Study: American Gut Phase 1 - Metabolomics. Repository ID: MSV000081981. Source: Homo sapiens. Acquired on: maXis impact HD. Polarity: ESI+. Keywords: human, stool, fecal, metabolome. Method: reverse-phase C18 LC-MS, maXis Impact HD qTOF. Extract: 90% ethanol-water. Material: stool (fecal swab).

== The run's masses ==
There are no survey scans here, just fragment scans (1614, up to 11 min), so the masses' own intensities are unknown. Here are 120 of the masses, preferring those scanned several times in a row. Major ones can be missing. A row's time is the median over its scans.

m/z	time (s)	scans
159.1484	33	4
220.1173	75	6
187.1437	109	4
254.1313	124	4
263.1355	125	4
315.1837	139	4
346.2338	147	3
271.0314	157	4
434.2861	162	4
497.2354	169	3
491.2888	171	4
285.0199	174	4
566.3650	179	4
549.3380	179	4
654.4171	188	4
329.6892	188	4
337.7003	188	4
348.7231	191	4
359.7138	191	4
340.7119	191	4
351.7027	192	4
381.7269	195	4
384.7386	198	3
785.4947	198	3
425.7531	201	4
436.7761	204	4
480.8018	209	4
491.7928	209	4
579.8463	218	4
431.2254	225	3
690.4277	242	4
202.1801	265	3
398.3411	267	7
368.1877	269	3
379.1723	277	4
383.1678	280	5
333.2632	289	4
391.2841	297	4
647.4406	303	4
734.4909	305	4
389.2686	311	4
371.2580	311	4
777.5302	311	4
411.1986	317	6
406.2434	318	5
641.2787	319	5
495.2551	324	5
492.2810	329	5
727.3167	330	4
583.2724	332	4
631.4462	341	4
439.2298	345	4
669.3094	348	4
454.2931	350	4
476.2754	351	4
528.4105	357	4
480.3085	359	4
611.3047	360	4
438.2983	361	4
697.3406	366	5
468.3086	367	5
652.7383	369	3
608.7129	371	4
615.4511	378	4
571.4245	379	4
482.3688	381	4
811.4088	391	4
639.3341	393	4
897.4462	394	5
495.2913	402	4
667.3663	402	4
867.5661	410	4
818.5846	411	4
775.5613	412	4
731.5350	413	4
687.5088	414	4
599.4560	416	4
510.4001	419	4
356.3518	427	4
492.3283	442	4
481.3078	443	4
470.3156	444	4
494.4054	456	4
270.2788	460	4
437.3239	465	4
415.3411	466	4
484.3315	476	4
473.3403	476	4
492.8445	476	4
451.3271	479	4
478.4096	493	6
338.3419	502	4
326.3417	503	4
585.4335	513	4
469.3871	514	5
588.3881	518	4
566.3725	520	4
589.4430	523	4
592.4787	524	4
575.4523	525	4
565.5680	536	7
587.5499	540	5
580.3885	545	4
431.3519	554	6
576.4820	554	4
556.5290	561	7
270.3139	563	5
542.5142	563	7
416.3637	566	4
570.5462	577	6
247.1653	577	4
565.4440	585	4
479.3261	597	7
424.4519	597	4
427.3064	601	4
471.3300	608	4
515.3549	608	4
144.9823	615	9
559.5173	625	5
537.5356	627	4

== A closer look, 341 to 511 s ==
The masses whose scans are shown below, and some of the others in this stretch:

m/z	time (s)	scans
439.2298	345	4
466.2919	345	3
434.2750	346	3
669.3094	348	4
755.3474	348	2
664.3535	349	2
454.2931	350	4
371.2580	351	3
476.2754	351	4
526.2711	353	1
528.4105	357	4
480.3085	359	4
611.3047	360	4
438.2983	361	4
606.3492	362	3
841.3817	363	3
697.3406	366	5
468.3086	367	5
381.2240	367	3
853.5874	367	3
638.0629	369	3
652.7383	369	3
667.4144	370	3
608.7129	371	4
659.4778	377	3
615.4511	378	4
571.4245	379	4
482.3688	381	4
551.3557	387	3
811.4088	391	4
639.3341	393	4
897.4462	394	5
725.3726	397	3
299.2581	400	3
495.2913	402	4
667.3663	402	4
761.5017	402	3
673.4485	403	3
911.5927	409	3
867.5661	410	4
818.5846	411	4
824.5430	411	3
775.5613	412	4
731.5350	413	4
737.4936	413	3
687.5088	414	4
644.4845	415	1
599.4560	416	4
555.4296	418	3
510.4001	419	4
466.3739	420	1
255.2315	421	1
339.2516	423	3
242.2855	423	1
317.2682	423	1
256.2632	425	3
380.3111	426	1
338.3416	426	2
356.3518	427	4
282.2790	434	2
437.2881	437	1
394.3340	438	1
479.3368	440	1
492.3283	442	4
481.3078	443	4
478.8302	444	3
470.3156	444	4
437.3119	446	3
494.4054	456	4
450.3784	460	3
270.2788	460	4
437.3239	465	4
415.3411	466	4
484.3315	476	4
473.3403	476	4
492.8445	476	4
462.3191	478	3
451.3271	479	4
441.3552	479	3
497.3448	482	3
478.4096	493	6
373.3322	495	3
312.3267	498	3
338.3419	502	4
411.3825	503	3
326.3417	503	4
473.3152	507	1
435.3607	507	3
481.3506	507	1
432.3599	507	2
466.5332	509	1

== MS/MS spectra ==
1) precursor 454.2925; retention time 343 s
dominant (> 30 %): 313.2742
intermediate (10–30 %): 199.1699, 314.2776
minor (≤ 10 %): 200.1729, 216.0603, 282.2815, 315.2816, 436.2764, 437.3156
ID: LPE 16:0, C21H44NO7P, [M+H]+; lysophosphatidylethanolamine by its class-specific fragments.
Peak formulas, by exact mass:
199.1699 C12H23O2+
313.2742 C19H37O3+ (C2H8NO4P lost)

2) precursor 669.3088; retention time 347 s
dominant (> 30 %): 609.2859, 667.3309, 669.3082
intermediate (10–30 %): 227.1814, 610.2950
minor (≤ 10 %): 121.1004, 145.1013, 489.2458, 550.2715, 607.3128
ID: Best ion formula, uncertain: C31H50NaO14+. This scan alone may not settle the call.
Peak formulas, by exact mass:
121.1004 C9H13+
145.1013 C11H13+
489.2458 C25H38NaO8+ (C6H12O6 lost)
550.2715 C27H43NaO10+•
609.2859 C29H46NaO12+ (C2H4O2 lost)
669.3082 C31H50NaO14+ (precursor)

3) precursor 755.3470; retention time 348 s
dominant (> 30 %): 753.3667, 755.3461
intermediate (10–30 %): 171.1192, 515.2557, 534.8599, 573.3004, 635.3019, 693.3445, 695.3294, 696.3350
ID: Best ion formula, uncertain: C35H56NaO16+. This ion alone may not settle the call.

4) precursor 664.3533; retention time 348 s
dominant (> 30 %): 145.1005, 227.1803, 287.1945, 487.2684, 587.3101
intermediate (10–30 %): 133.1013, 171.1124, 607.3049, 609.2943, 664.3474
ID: Best ion formula, uncertain: C31H54NO14+. This ion alone may not settle the call.
Peak formulas, by exact mass:
133.1013 C10H13+
145.1005 C11H13+
227.1803 C17H23+
487.2684 C28H39O7+
609.2943 C27H47NO14+•
664.3474 C31H54NO14+ (precursor)

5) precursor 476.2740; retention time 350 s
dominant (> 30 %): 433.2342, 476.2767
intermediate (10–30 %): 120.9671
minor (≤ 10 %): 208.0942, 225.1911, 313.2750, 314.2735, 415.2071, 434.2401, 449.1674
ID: Comes out with scan 1, and together they fit one molecule, C21H44NO7P, as [M+H]+ there and [M+Na]+ here. Tentatively the lipid LPE 16:0 (C21H44NO7P, [M+Na]+).
Peak formulas, by exact mass:
313.2750 C19H37O3+ (C2H7NNaO4P lost)
433.2342 C19H39NaO7P+ (C2H5N lost)
476.2767 C21H44NNaO7P+ (precursor)

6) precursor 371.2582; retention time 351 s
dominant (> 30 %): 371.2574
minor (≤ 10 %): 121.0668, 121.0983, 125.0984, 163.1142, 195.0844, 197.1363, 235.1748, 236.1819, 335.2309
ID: Best ion formula, uncertain: C24H35O3+.

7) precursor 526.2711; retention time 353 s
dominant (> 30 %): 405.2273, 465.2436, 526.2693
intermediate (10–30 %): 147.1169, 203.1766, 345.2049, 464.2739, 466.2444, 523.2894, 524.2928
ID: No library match. No formula scored well. By mass alone: 147.1169 C11H15+.

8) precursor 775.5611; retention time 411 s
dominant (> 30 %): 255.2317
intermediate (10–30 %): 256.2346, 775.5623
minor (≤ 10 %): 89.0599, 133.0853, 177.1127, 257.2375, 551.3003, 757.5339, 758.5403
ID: Best ion formula, uncertain: C39H81O14+. The selected precursor is its M+2 isotope peak.

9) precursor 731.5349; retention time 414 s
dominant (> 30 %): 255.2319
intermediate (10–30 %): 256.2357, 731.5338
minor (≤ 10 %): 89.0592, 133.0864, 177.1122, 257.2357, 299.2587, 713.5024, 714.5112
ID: Best ion formula, uncertain: C37H77O13+. The selected precursor is its M+2 isotope peak.

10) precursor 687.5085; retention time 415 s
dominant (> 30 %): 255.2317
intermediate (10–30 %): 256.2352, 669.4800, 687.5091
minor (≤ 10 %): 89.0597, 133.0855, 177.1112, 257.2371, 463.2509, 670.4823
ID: Best ion formula, uncertain: C35H73O12+. The selected precursor is its M+2 isotope peak.

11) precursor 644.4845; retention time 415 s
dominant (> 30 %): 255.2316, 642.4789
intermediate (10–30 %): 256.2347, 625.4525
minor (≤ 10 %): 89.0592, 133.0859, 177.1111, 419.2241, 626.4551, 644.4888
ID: Best ion formula, uncertain: C34H71KNO7+. This ion alone may not settle the call.
Peak formulas, by exact mass:
255.2316 C16H31O2+
644.4888 C34H71KNO7+ (precursor)

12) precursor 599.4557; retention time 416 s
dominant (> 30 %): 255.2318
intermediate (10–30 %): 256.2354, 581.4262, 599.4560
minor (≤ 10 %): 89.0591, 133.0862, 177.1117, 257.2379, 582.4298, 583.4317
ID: Best ion formula, uncertain: C31H65O10+. The selected precursor is its M+2 isotope peak.

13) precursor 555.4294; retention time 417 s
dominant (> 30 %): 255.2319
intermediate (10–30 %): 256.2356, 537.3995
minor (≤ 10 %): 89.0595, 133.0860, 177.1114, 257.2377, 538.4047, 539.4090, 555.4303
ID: Best ion formula, uncertain: C29H61O9+. The selected precursor is its M+2 isotope peak.

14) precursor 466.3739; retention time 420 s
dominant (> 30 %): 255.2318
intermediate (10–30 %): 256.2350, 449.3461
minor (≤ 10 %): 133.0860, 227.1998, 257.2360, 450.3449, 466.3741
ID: Tentatively CCCCCCCCCCCCCC(=O)OCCOCCOCCOCCOCCO or a related isomer (C24H48O7, [M+NH4]+). Class: Fatty Acyls.
Peak formulas, by exact mass:
255.2318 C16H31O2+
449.3461 C24H49O7+ (NH3 lost)
466.3741 C24H52NO7+ (precursor)

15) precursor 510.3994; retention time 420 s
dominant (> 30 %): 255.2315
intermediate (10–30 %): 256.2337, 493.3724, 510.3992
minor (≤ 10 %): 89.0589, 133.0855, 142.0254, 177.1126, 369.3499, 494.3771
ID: Tentatively CCCCCCCCCCCCCC(=O)OCCOCCOCCOCCOCCOCCO or a related isomer (C26H52O8, [M+NH4]+). Class: Fatty Acyls.
Peak formulas, by exact mass:
255.2315 C16H31O2+
493.3724 C26H53O8+ (NH3 lost)
510.3992 C26H56NO8+ (precursor)

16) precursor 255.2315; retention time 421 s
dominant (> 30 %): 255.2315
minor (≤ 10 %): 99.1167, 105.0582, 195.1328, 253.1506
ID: Best ion formula, uncertain: C16H31O2+.

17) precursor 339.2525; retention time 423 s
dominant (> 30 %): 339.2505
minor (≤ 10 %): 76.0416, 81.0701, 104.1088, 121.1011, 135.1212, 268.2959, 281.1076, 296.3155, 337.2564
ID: Best ion formula, uncertain: C18H36NaO4+. This scan alone may not settle the call.

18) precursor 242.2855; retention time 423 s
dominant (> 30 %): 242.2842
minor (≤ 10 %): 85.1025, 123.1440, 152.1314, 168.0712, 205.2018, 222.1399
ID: Ion formula C16H36N+; adduct and structure open. This scan alone may not settle the call.

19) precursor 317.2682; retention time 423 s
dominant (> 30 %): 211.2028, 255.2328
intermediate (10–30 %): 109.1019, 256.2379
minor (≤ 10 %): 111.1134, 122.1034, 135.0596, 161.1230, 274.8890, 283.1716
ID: [M+H]+ of C18H36O4; probably 2-(2-hydroxyethoxy)ethyl tetradecanoate, CCCCCCCCCCCCCC(=O)OCCOCCO or a near isomer. Class: Fatty Acyls. This scan alone may not settle the call.
Peak formulas, by exact mass:
109.1019 C8H13+
255.2328 C16H31O2+ (C2H6O2 lost)

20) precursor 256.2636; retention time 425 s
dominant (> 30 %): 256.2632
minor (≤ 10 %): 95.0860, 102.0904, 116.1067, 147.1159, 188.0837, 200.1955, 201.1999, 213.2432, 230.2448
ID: Ion C16H34NO+, likely [M+H]+ of C16H33NO; structure open.

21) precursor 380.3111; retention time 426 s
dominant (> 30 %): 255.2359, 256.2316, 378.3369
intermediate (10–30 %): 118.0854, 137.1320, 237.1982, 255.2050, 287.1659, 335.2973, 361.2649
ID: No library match. No formula scored well. By mass alone: 137.1320 C10H17+, 118.0854 C5H12NO2+.

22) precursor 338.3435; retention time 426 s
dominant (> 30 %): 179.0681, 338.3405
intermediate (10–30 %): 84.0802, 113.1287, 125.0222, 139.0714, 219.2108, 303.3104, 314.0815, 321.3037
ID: Best ion formula, uncertain: C22H44NO+. This scan alone may not settle the call.

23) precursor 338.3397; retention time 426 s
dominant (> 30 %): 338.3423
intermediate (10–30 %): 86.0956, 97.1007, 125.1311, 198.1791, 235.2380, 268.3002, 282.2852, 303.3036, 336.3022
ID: Best ion formula, uncertain: C22H44NO+. This scan alone may not settle the call.

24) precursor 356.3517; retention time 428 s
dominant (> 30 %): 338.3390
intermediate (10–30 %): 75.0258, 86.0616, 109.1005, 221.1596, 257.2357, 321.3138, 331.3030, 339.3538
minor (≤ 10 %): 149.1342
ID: Best ion formula, uncertain: C22H46NO2+.
Peak formulas, by exact mass:
109.1005 C8H13+
321.3138 C22H41O+ (H2O + NH3 lost)
338.3390 C22H44NO+ (H2O lost)

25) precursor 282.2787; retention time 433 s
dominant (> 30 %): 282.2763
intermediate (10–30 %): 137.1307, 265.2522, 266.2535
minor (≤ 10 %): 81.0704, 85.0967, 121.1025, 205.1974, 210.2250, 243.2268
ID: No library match. No formula scored well. Neutral losses: NH3 to 265.2522. By mass alone: 81.0704 C6H9+.

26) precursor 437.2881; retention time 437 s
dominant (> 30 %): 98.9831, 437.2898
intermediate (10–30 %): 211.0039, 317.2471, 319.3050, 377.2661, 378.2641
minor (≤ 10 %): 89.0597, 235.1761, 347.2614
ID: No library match. No formula scored well. Neutral losses: C2H4O2 to 377.2661. By mass alone: 89.0597 C4H9O2+.

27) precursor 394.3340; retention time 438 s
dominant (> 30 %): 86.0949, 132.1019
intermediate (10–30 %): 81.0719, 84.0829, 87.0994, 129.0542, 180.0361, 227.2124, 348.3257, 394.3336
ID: Ion formula C24H44NO3+; adduct and structure open. This scan alone may not settle the call.

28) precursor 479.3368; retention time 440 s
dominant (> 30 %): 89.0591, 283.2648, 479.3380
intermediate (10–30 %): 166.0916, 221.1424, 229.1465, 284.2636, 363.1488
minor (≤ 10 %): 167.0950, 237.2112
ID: Best ion formula, uncertain: C28H47O6+. This scan alone may not settle the call.

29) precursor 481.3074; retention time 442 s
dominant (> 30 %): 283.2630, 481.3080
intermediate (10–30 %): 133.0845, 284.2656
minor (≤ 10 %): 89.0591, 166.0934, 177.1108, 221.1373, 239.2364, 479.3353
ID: Best ion formula, uncertain: C29H46KO3+. This ion alone may not settle the call.
Peak formulas, by exact mass:
239.2364 C16H31O+
283.2630 C18H35O2+ (C11H11KO lost)
481.3080 C29H46KO3+ (precursor)

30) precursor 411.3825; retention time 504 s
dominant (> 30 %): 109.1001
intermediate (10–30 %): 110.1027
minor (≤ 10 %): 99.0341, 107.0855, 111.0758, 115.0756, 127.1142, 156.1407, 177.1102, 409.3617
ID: Ion C26H51O3+, likely [M+H]+ of C26H50O3; structure open. This scan alone may not settle the call.
Peak formulas, by exact mass:
107.0855 C8H11+
109.1001 C8H13+
115.0756 C6H11O2+
Candidates for C26H50O3 [M+H]+, with the chance of each:
4-(oxolan-2-yl)butan-2-yl octadecanoate, CCCCCCCCCCCCCCCCCC(=O)OC(C)CCC1CCCO1: 0.14
none of these: 0.86

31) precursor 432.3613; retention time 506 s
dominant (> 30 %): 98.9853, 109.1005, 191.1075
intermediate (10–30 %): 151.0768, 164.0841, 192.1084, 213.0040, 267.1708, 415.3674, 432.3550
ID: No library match. No formula scored well. By mass alone: 109.1005 C8H13+.

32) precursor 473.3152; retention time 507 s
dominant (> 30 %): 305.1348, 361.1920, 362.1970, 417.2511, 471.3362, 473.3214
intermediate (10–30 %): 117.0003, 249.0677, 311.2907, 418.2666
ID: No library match. No formula scored well. Neutral losses: C4H8 to 417.2511.

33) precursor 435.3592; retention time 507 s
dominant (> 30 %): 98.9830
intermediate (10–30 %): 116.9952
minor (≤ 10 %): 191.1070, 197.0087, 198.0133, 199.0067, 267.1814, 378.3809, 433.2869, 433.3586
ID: Best ion formula, uncertain: C24H52O4P+.
Peak formulas, by exact mass:
98.9830 H4O4P+
Candidates for C24H51O4P [M+H]+, with the chance of each:
Tris(2-ethylhexyl)phosphate, CCCCC(CC)COP(=O)(OCC(CC)CCCC)OCC(CC)CCCC: 0.26
none of these: 0.74

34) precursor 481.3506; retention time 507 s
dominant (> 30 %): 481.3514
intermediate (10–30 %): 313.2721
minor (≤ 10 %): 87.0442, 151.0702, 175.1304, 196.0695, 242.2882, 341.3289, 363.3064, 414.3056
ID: Best ion formula, uncertain: C26H50NaO6+. This ion alone may not settle the call.

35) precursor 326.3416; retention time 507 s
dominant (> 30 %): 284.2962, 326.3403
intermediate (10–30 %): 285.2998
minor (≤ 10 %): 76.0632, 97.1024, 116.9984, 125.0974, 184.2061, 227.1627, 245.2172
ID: Ion formula C21H44NO+; adduct and structure open. This scan alone may not settle the call.

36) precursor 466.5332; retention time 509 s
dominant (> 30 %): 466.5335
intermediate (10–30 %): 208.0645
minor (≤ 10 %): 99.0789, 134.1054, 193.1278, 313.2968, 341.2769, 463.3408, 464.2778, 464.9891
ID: Best ion formula, uncertain: C32H68N+. This scan alone may not settle the call.

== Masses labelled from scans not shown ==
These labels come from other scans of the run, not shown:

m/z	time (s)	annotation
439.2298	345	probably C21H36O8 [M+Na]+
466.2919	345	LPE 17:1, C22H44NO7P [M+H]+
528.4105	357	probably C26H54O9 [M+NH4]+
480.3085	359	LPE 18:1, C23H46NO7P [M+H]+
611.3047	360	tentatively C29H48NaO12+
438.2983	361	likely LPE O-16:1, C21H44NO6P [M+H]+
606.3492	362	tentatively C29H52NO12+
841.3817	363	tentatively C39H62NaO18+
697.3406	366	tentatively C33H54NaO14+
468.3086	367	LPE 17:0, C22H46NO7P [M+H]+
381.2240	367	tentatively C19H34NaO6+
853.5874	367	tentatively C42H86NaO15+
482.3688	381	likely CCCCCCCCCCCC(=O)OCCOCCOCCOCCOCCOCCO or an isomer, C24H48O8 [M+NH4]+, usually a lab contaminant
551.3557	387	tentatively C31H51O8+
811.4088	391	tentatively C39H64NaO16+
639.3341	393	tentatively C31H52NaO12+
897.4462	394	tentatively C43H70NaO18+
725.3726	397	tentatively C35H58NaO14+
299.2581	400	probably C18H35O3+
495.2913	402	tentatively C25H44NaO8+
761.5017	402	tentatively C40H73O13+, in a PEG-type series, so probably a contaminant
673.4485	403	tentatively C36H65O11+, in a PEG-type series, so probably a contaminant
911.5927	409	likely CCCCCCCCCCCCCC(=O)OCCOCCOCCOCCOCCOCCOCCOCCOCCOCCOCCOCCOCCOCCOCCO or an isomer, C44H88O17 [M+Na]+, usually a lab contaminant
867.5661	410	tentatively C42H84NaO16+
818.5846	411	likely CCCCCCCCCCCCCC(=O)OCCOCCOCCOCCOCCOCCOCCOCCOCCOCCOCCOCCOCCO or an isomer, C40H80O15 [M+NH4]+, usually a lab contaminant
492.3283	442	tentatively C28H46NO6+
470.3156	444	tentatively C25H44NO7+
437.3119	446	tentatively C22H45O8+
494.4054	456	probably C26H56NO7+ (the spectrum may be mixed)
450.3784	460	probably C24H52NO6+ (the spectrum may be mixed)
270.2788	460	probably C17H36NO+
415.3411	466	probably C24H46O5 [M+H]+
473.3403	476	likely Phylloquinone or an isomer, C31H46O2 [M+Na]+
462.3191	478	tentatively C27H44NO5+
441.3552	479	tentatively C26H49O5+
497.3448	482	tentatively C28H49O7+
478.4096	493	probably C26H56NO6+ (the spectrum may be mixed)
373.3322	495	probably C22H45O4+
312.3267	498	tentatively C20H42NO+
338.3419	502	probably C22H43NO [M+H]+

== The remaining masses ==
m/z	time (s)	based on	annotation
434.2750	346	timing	probably [M+NH4]+ of the molecule that gives 439.2298 (C21H36O8)
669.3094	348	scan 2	tentatively C31H50NaO14+
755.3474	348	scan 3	tentatively C35H56NaO16+
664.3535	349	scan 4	tentatively C31H54NO14+
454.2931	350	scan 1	LPE 16:0, C21H44NO7P [M+H]+
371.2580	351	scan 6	tentatively C24H35O3+
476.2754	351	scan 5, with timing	probably [M+Na]+ of the molecule that gives 454.2931 (LPE 16:0)
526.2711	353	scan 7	unlabelled
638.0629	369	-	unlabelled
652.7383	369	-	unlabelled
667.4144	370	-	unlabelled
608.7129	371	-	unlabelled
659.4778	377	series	probably an ethoxylated polymer, in a series 44.026 Da apart in neutral mass
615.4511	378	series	probably an ethoxylated polymer, in a series 44.026 Da apart in neutral mass
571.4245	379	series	probably an ethoxylated polymer, in a series 44.026 Da apart in neutral mass
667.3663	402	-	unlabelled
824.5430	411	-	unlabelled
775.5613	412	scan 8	perhaps an isotope peak of C39H81O14+
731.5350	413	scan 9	perhaps an isotope peak of C37H77O13+
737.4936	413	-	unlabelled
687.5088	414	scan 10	perhaps an isotope peak of C35H73O12+
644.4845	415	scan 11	tentatively C34H71KNO7+
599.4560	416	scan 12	perhaps an isotope peak of C31H65O10+
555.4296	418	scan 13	perhaps an isotope peak of C29H61O9+
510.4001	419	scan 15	tentatively CCCCCCCCCCCCCC(=O)OCCOCCOCCOCCOCCOCCO or an isomer, C26H52O8 [M+NH4]+, usually a lab contaminant
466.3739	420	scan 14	tentatively CCCCCCCCCCCCCC(=O)OCCOCCOCCOCCOCCO or an isomer, C24H48O7 [M+NH4]+, usually a lab contaminant
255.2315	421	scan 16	tentatively C16H31O2+
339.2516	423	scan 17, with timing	probably [M+Na]+ of the molecule that gives 317.2682 (likely 2-(2-hydroxyethoxy)ethyl tetradecanoate or an isomer), usually a lab contaminant
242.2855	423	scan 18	probably C16H36N+
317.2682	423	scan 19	likely 2-(2-hydroxyethoxy)ethyl tetradecanoate or an isomer, C18H36O4 [M+H]+, usually a lab contaminant
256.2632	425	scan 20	probably C16H33NO [M+H]+
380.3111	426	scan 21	unlabelled
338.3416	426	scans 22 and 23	tentatively C22H44NO+
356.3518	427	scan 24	tentatively C22H46NO2+
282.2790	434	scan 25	unlabelled
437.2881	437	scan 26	unlabelled
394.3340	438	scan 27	probably C24H44NO3+
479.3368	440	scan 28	tentatively C28H47O6+
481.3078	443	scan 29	tentatively C29H46KO3+
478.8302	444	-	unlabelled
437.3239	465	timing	probably [M+Na]+ of the molecule that gives 415.3411 (C24H46O5)
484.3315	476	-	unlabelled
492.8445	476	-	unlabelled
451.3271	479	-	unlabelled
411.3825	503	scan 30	probably C26H50O3 [M+H]+
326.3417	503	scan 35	probably C21H44NO+
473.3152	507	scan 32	unlabelled
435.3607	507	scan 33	tentatively C24H52O4P+
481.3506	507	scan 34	tentatively C26H50NaO6+
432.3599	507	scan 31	unlabelled
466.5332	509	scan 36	tentatively C32H68N+

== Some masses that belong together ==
- At 345 s, 2 masses probably come from one molecule, C21H36O8: 439.2298 [M+Na]+ and 434.2750 [M+NH4]+.
- At 350 s, 2 masses probably come from one molecule, LPE 16:0 (C21H44NO7P): 454.2931 [M+H]+ and 476.2754 [M+Na]+.
- At 423 s, 2 masses probably come from one molecule, likely 2-(2-hydroxyethoxy)ethyl tetradecanoate or an isomer (C18H36O4), usually a lab contaminant: 317.2682 [M+H]+ and 339.2516 [M+Na]+.
- At 466 s, 2 masses probably come from one molecule, C24H46O5: 415.3411 [M+H]+ and 437.3239 [M+Na]+.